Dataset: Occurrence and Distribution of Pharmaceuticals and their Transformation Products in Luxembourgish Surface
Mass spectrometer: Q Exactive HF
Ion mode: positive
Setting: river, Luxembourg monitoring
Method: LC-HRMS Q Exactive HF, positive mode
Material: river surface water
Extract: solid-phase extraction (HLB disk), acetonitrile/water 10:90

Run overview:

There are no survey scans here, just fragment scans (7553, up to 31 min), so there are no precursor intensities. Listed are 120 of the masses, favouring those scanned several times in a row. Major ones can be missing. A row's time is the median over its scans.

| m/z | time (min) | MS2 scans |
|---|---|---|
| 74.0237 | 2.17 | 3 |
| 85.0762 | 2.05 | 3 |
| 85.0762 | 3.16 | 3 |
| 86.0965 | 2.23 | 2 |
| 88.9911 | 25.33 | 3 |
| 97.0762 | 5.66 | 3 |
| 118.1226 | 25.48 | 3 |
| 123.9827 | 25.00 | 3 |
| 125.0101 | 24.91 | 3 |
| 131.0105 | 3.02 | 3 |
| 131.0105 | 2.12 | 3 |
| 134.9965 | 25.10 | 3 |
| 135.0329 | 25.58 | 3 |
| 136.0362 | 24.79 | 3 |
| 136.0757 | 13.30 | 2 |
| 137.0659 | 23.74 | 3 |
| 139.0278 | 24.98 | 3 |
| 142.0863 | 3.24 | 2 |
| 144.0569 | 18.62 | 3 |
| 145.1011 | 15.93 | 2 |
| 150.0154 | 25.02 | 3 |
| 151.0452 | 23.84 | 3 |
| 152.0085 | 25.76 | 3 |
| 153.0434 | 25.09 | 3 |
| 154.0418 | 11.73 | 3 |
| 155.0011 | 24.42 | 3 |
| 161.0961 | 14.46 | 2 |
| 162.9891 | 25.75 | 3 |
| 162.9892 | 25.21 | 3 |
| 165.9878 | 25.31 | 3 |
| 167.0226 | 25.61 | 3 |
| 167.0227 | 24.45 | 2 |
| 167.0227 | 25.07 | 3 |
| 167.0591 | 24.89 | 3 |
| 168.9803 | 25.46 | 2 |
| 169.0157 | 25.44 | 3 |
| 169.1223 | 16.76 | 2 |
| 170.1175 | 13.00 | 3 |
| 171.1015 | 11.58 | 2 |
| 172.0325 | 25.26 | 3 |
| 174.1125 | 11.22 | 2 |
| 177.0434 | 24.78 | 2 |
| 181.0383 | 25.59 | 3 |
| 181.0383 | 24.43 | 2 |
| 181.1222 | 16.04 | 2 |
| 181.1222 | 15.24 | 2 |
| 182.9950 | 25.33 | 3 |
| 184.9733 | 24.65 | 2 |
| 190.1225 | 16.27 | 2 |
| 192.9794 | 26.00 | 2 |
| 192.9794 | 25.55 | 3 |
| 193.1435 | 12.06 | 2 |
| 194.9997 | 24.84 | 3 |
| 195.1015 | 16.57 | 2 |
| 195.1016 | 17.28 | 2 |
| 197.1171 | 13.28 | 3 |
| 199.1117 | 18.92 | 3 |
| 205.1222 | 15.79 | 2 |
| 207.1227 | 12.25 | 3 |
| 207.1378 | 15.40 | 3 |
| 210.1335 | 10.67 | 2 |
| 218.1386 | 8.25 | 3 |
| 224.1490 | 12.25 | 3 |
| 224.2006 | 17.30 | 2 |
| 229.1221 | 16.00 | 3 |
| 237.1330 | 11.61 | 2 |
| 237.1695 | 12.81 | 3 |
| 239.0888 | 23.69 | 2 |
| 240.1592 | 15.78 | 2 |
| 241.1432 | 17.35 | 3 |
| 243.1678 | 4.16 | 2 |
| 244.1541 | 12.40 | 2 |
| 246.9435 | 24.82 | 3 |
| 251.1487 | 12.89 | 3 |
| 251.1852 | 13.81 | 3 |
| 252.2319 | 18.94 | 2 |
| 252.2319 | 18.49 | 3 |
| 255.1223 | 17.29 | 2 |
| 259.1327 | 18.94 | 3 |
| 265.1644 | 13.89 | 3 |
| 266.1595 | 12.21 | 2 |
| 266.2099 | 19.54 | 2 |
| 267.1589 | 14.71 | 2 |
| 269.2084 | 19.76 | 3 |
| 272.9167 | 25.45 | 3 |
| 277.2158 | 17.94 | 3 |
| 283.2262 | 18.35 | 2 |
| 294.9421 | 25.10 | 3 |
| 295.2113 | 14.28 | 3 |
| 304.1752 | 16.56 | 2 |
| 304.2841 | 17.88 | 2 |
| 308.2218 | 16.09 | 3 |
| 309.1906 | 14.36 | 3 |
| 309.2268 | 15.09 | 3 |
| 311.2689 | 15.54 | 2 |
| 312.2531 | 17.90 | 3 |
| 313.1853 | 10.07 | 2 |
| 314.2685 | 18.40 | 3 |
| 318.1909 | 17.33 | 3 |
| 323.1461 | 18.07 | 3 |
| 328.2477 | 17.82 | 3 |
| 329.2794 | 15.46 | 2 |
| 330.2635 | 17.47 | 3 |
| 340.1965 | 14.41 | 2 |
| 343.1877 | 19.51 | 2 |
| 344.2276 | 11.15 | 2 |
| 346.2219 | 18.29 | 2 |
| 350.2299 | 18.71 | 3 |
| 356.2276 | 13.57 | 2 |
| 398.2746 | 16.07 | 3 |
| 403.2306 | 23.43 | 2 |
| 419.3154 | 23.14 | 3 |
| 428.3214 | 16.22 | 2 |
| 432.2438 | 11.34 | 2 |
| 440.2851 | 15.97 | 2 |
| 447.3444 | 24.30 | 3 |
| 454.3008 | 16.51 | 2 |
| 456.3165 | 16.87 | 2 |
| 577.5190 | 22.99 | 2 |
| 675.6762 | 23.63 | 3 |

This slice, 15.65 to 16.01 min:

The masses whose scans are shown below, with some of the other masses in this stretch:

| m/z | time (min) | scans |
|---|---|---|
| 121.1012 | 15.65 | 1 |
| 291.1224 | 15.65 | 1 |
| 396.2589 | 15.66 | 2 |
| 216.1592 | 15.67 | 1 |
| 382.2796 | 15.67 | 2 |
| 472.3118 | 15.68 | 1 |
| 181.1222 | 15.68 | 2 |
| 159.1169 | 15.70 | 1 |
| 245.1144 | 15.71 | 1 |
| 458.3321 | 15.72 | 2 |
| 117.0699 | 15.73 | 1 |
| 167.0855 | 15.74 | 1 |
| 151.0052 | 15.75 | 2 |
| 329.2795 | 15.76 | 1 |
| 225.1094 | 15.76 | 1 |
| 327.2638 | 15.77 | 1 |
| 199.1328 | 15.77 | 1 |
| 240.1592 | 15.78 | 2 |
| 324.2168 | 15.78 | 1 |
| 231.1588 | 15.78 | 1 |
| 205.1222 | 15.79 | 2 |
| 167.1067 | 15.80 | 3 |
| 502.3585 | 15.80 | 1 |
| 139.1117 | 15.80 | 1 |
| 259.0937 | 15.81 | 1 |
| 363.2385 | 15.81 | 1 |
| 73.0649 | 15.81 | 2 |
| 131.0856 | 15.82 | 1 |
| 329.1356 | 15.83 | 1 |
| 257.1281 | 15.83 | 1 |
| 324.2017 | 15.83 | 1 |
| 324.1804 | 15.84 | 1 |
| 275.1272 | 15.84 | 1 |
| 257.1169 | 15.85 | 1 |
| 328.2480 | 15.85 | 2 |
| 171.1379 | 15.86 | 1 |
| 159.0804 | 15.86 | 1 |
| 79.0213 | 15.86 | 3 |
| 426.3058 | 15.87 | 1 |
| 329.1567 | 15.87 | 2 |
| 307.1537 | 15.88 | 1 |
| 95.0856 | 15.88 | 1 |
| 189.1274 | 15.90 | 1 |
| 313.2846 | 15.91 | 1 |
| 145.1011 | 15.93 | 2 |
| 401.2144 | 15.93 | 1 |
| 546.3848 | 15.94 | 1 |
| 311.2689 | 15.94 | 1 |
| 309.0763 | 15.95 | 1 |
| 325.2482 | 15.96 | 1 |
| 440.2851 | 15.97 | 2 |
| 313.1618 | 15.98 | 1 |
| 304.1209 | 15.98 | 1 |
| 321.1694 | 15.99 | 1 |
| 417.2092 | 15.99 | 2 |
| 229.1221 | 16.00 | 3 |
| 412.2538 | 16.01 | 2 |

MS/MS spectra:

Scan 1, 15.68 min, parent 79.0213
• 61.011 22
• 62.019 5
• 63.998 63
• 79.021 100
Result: Dimethyl sulfoxide, C[S+](C)[O-]; C2H6OS, [M+H]+. No standard was run.
Chance of each structure for C2H6OS [M+H]+:
Dimethyl sulfoxide, C[S+](C)[O-]: 90%
none of these: 10%
Fragment ions:
61.011 C2H5S+
79.021 C2H7OS+ (precursor)

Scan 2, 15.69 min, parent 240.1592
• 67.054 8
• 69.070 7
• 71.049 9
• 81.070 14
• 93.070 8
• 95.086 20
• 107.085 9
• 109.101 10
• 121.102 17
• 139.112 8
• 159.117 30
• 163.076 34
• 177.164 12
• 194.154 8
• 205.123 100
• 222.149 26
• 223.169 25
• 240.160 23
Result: The ion is C13H22NO3+.
Fragment ions:
67.054 C5H7+
69.070 C5H9+
71.049 C4H7O+
81.070 C6H9+
93.070 C7H9+
95.086 C7H11+
107.085 C8H11+
109.101 C8H13+
121.102 C9H13+
139.112 C9H15O+
159.117 C12H15+
163.076 C10H11O2+
194.154 C12H20NO+
205.123 C13H17O2+
222.149 C13H20NO2+
240.160 C13H22NO3+ (precursor)

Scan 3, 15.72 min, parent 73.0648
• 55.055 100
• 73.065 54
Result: Likely formula C4H8O ([M+H]+, ion C4H9O+). Likely class: Organooxygen compounds.
Chance of each structure for C4H8O [M+H]+:
Butanone, CCC(C)=O: 47%
2-methylpropanal, CC(C)C=O: 11%
none of these: 42%
Fragment ions:
55.055 C4H7+
73.065 C4H9O+ (precursor)

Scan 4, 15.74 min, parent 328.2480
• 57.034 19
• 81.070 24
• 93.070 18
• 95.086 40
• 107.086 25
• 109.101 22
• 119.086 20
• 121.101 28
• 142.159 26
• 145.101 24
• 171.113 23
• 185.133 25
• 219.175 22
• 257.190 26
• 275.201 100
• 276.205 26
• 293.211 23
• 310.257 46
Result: The ion is C18H34NO4+.
Fragment ions:
57.034 C3H5O+
81.070 C6H9+
93.070 C7H9+
95.086 C7H11+
107.086 C8H11+
109.101 C8H13+
119.086 C9H11+
121.101 C9H13+
145.101 C11H13+
219.175 C15H23O+
257.190 C18H25O+
275.201 C18H27O2+
293.211 C18H29O3+

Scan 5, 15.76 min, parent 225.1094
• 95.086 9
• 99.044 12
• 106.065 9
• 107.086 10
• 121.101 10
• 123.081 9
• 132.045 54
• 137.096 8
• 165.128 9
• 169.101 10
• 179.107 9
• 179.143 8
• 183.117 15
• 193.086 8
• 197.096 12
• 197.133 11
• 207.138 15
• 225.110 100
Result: Tentative composition C10H18NaO4+. This spectrum alone may not be enough to confirm it.

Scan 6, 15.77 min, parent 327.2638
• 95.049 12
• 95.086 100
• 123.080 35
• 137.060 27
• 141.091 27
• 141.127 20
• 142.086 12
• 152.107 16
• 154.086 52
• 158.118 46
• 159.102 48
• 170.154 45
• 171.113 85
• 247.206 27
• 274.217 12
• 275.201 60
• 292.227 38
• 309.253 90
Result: Likely formula C18H34N2O3 ([M+H]+, ion C18H35N2O3+).
Fragment ions:
95.049 C6H7O+
95.086 C7H11+
123.080 C8H11O+
137.060 C8H9O2+
141.091 C8H13O2+
141.127 C9H17O+
142.086 C7H12NO2+
152.107 C9H14NO+
154.086 C8H12NO2+
158.118 C8H16NO2+
159.102 C8H15O3+
170.154 C10H20NO+
171.113 C8H15N2O2+
247.206 C17H27O+
274.217 C18H28NO+
292.227 C18H30NO2+
309.253 C18H33N2O2+

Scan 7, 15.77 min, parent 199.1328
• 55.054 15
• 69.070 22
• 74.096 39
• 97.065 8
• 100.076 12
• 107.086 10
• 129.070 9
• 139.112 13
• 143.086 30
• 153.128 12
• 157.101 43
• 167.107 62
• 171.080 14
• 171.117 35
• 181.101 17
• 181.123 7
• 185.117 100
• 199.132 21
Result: The ion is C11H19O3+.
Chance of each structure:
COC(=O)C(C)C1CCC(CC(C)O)O1 as [M+H-H2O]+: 14%
methyl 2-butan-2-yl-5-oxocyclopentane-1-carboxylate, CCC(C)C1CCC(=O)C1C(=O)OC as [M+H]+: 4%
none of these: 82%
Fragment ions:
55.054 C4H7+
69.070 C5H9+
97.065 C6H9O+
107.086 C8H11+
129.070 C10H9+
139.112 C9H15O+
153.128 C10H17O+
167.107 C10H15O2+
181.123 C11H17O2+
185.117 C10H17O3+
199.132 C11H19O3+ (precursor)

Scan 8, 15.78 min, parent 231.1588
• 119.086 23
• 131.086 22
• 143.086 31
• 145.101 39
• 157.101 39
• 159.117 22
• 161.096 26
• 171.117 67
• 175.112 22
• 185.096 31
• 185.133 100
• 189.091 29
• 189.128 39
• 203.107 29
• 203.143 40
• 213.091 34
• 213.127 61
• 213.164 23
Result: Tentative composition C12H23O4+. This ion alone may not settle the call.

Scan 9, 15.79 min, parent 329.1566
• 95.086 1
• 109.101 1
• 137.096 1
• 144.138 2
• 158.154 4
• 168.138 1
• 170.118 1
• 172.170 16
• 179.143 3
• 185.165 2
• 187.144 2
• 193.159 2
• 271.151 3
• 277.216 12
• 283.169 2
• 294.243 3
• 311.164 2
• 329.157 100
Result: Fragments with one fitting formula: 144.138 C8H18NO+, 137.096 C9H13O+, 109.101 C8H13+, 95.086 C7H11+. Formula: undetermined. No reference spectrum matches.

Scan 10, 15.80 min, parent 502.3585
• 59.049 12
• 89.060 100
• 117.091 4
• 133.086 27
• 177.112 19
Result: Likely formula C23H48O10 ([M+NH4]+, ion C23H52NO10+). Likely class: Organooxygen compounds.
Chance of each structure for C23H48O10 [M+NH4]+:
CC(CO)OCC(C)OCC(C)OCC(C)OCC(C)OCCOCCOCCOCCO (in silico): 9%
CC(O)COC(C)COC(C)COC(C)COC(C)COCCOCCOCCOCCO (in silico): 8%
none of these: 83%
Fragment ions:
59.049 C3H7O+
89.060 C4H9O2+
117.091 C6H13O2+
133.086 C6H13O3+
177.112 C8H17O4+

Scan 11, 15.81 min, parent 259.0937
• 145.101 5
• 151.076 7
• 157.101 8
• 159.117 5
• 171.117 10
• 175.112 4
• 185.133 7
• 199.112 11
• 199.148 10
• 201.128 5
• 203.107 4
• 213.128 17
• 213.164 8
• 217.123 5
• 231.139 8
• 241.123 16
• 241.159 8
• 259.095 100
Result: Likely formula C13H16O4 ([M+Na]+, ion C13H16NaO4+).

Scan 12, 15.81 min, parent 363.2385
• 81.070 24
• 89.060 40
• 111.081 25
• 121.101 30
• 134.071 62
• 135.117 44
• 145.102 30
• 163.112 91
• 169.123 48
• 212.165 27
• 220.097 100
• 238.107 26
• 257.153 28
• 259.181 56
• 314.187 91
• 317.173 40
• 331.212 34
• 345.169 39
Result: Tentative composition C18H35O7+. This ion alone may not settle the call.

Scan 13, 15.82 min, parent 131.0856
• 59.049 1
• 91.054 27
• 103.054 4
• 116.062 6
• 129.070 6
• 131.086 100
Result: The ion is C10H11+. Likely class: Benzene and substituted derivatives.
Fragment ions:
91.054 C7H7+
103.054 C8H7+
116.062 C9H8+•
131.086 C10H11+ (precursor)

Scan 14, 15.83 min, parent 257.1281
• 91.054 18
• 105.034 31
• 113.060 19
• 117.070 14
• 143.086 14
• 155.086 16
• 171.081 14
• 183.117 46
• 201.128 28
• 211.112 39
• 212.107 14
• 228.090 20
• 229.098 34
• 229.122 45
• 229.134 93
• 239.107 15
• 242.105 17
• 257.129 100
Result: Tentative composition C15H17N2O2+.
Fragment ions:
91.054 C7H7+
105.034 C7H5O+
113.060 C6H9O2+
117.070 C9H9+
143.086 C11H11+
155.086 C12H11+
171.081 C12H11O+
183.117 C14H15+
201.128 C14H17O+
212.107 C14H14NO+
228.090 C13H12N2O2+•
229.098 C13H13N2O2+
229.134 C14H17N2O+
242.105 C14H14N2O2+•
257.129 C15H17N2O2+ (precursor)

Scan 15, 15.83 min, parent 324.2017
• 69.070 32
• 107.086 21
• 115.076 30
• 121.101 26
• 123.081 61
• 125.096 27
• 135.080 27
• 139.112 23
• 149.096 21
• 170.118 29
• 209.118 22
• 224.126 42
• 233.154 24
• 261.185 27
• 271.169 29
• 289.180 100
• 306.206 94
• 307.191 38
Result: Fragments with one fitting formula: 121.101 C9H13+, 115.076 C6H11O2+, 107.086 C8H11+, 69.070 C5H9+. Formula: undetermined. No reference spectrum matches.

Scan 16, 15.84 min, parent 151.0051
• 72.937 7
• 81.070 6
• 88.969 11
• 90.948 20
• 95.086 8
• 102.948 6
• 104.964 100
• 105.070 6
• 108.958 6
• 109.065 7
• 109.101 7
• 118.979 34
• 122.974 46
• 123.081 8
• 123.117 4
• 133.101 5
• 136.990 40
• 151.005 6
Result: Reads as inorganic or metal-containing ion.

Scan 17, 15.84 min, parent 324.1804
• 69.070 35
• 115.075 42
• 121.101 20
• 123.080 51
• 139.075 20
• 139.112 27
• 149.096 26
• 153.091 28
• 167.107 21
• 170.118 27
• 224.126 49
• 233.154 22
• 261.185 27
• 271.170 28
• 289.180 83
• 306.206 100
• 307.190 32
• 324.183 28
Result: Tentative composition C17H26NO5+.
Fragment ions:
69.070 C5H9+
115.075 C6H11O2+
121.101 C9H13+
123.080 C8H11O+
139.075 C8H11O2+
139.112 C9H15O+
149.096 C10H13O+
153.091 C9H13O2+
167.107 C10H15O2+
170.118 C9H16NO2+
233.154 C15H21O2+
324.183 C17H26NO5+ (precursor)

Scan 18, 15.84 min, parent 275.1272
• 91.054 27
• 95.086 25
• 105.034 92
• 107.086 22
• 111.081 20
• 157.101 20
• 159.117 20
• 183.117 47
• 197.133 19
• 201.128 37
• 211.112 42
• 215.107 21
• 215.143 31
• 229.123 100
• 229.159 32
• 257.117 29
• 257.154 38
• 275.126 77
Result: The ion is C16H19O4+.
Fragment ions:
91.054 C7H7+
95.086 C7H11+
105.034 C7H5O+
107.086 C8H11+
111.081 C7H11O+
157.101 C12H13+
159.117 C12H15+
183.117 C14H15+
197.133 C15H17+
201.128 C14H17O+
211.112 C15H15O+
215.107 C14H15O2+
229.123 C15H17O2+
257.117 C16H17O3+
275.126 C16H19O4+ (precursor)

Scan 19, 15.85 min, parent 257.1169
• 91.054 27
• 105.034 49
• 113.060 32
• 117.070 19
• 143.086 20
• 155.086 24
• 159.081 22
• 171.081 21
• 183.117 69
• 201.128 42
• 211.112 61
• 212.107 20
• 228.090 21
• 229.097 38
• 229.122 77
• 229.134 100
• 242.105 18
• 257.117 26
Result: The ion is C16H17O3+.
Fragment ions:
91.054 C7H7+
105.034 C7H5O+
113.060 C6H9O2+
117.070 C9H9+
143.086 C11H11+
155.086 C12H11+
159.081 C11H11O+
171.081 C12H11O+
183.117 C14H15+
201.128 C14H17O+
211.112 C15H15O+
229.122 C15H17O2+
257.117 C16H17O3+ (precursor)

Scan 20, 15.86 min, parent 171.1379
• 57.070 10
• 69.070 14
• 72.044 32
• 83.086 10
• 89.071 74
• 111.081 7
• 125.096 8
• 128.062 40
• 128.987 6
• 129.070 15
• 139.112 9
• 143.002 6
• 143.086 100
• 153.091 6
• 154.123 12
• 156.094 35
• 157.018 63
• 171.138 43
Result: Likely formula C10H18O2 ([M+H]+, ion C10H19O2+).

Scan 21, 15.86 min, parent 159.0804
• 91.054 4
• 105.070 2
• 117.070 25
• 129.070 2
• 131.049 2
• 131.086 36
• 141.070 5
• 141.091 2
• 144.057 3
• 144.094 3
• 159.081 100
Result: The ion is C11H11O+.
Fragment ions:
91.054 C7H7+
105.070 C8H9+
117.070 C9H9+
129.070 C10H9+
131.049 C9H7O+
131.086 C10H11+
141.070 C11H9+
159.081 C11H11O+ (precursor)

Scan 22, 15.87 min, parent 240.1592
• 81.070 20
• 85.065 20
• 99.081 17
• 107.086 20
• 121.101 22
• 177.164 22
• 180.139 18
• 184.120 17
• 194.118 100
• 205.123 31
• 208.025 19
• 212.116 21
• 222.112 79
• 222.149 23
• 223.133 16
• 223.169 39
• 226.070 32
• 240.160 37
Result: The ion is C13H22NO3+.
Fragment ions:
81.070 C6H9+
85.065 C5H9O+
99.081 C6H11O+
107.086 C8H11+
121.101 C9H13+
180.139 C11H18NO+
194.118 C11H16NO2+
205.123 C13H17O2+
222.149 C13H20NO2+
223.133 C13H19O3+
240.160 C13H22NO3+ (precursor)

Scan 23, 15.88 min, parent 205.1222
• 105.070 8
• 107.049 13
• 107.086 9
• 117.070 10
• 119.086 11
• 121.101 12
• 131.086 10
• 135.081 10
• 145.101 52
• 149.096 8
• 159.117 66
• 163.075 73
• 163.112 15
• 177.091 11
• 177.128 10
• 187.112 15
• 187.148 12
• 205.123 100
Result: The ion is C13H17O2+.
Fragment ions:
105.070 C8H9+
107.049 C7H7O+
107.086 C8H11+
117.070 C9H9+
119.086 C9H11+
121.101 C9H13+
131.086 C10H11+
135.081 C9H11O+
145.101 C11H13+
149.096 C10H13O+
159.117 C12H15+
163.075 C10H11O2+
163.112 C11H15O+
177.091 C11H13O2+
177.128 C12H17O+
187.112 C13H15O+
205.123 C13H17O2+ (precursor)

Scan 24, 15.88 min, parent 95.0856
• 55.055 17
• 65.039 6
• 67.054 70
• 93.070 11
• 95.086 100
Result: The ion is C7H11+.
Fragment ions:
55.055 C4H7+
65.039 C5H5+
67.054 C5H7+
95.086 C7H11+ (precursor)

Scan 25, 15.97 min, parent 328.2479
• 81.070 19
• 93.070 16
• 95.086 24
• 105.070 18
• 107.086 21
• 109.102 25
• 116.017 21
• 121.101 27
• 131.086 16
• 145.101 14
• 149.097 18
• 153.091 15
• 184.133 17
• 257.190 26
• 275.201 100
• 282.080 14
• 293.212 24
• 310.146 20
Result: Likely formula C18H30O4 ([M+NH4]+, ion C18H34NO4+).
Fragment ions:
81.070 C6H9+
93.070 C7H9+
95.086 C7H11+
105.070 C8H9+
107.086 C8H11+
109.102 C8H13+
121.101 C9H13+
131.086 C10H11+
145.101 C11H13+
149.097 C10H13O+
153.091 C9H13O2+
184.133 C10H18NO2+
257.190 C18H25O+
275.201 C18H27O2+
293.212 C18H29O3+

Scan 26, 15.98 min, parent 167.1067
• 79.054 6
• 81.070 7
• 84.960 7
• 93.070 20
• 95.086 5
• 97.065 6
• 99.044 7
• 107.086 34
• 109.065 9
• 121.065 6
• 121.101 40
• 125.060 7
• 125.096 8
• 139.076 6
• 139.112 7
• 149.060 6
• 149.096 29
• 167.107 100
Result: Likely formula C10H14O2 ([M+H]+, ion C10H15O2+).
Fragment ions:
79.054 C6H7+
81.070 C6H9+
93.070 C7H9+
95.086 C7H11+
97.065 C6H9O+
99.044 C5H7O2+
107.086 C8H11+
109.065 C7H9O+
121.065 C8H9O+
121.101 C9H13+
125.060 C7H9O2+
125.096 C8H13O+
139.076 C8H11O2+
139.112 C9H15O+
149.096 C10H13O+
167.107 C10H15O2+ (precursor)

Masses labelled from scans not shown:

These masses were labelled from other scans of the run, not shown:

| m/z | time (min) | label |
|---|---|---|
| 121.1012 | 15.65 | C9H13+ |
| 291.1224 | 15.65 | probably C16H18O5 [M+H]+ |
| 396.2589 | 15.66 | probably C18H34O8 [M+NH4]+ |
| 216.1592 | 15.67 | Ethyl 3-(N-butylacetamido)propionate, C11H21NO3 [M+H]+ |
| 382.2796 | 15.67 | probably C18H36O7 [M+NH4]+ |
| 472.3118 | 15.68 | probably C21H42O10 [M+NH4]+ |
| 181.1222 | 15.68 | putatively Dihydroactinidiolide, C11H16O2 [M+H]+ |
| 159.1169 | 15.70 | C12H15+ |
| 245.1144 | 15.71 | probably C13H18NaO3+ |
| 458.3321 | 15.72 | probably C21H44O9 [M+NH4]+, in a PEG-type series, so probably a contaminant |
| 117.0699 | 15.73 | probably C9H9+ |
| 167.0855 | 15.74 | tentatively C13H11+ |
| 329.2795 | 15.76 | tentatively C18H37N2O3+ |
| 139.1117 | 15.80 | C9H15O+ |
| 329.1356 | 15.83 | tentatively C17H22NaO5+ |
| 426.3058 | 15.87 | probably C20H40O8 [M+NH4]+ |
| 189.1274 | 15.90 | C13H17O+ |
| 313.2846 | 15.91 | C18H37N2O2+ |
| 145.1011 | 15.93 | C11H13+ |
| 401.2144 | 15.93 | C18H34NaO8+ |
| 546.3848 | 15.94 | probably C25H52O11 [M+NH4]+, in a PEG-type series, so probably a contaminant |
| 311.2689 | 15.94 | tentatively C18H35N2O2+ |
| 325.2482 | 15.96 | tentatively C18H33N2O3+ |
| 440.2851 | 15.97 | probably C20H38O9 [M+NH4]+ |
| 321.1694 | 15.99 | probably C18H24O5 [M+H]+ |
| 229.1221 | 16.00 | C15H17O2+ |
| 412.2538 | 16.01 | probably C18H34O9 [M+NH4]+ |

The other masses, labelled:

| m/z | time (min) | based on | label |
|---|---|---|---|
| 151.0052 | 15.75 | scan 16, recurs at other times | probably an inorganic or metal-containing ion (perhaps background, or a peak's tail) |
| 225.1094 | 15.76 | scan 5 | tentatively C10H18NaO4+ |
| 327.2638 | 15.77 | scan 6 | probably C18H34N2O3 [M+H]+ |
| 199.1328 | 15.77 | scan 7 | C11H19O3+ |
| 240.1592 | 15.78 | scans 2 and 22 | C13H22NO3+ |
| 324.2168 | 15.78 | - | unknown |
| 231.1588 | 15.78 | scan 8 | tentatively C12H23O4+ |
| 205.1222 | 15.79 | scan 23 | C13H17O2+ |
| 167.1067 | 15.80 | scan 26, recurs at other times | probably C10H14O2 [M+H]+ (perhaps background, or a peak's tail) |
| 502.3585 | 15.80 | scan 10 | probably C23H48O10 [M+NH4]+, in a PEG-type series, so probably a contaminant |
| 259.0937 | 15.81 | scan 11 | probably C13H16O4 [M+Na]+ |
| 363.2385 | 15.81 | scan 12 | tentatively C18H35O7+ |
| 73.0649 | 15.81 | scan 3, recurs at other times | probably C4H8O [M+H]+ (perhaps background, or a peak's tail) |
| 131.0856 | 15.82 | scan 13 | C10H11+ |
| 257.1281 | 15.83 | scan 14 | tentatively C15H17N2O2+ |
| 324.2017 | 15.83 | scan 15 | unknown |
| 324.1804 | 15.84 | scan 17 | tentatively C17H26NO5+ |
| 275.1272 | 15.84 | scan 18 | C16H19O4+ |
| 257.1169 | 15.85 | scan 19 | C16H17O3+ |
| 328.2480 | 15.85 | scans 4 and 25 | probably C18H30O4 [M+NH4]+ |
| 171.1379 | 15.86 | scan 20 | probably C10H18O2 [M+H]+ |
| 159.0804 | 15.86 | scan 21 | C11H11O+ |
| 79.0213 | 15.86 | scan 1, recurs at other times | Dimethyl sulfoxide, C2H6OS [M+H]+, usually a lab contaminant (perhaps background, or a peak's tail) |
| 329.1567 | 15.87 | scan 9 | unknown |
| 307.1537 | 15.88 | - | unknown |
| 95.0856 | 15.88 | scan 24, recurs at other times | C7H11+ (perhaps background, or a peak's tail) |
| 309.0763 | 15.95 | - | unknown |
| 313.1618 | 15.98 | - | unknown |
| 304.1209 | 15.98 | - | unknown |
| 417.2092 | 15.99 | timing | probably [M+Na]+ of the molecule that gives 412.2538 (C18H34O9) |

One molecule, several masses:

- At 16.01 min, 2 masses probably come from one molecule, C18H34O9: 412.2538 [M+NH4]+ and 417.2092 [M+Na]+.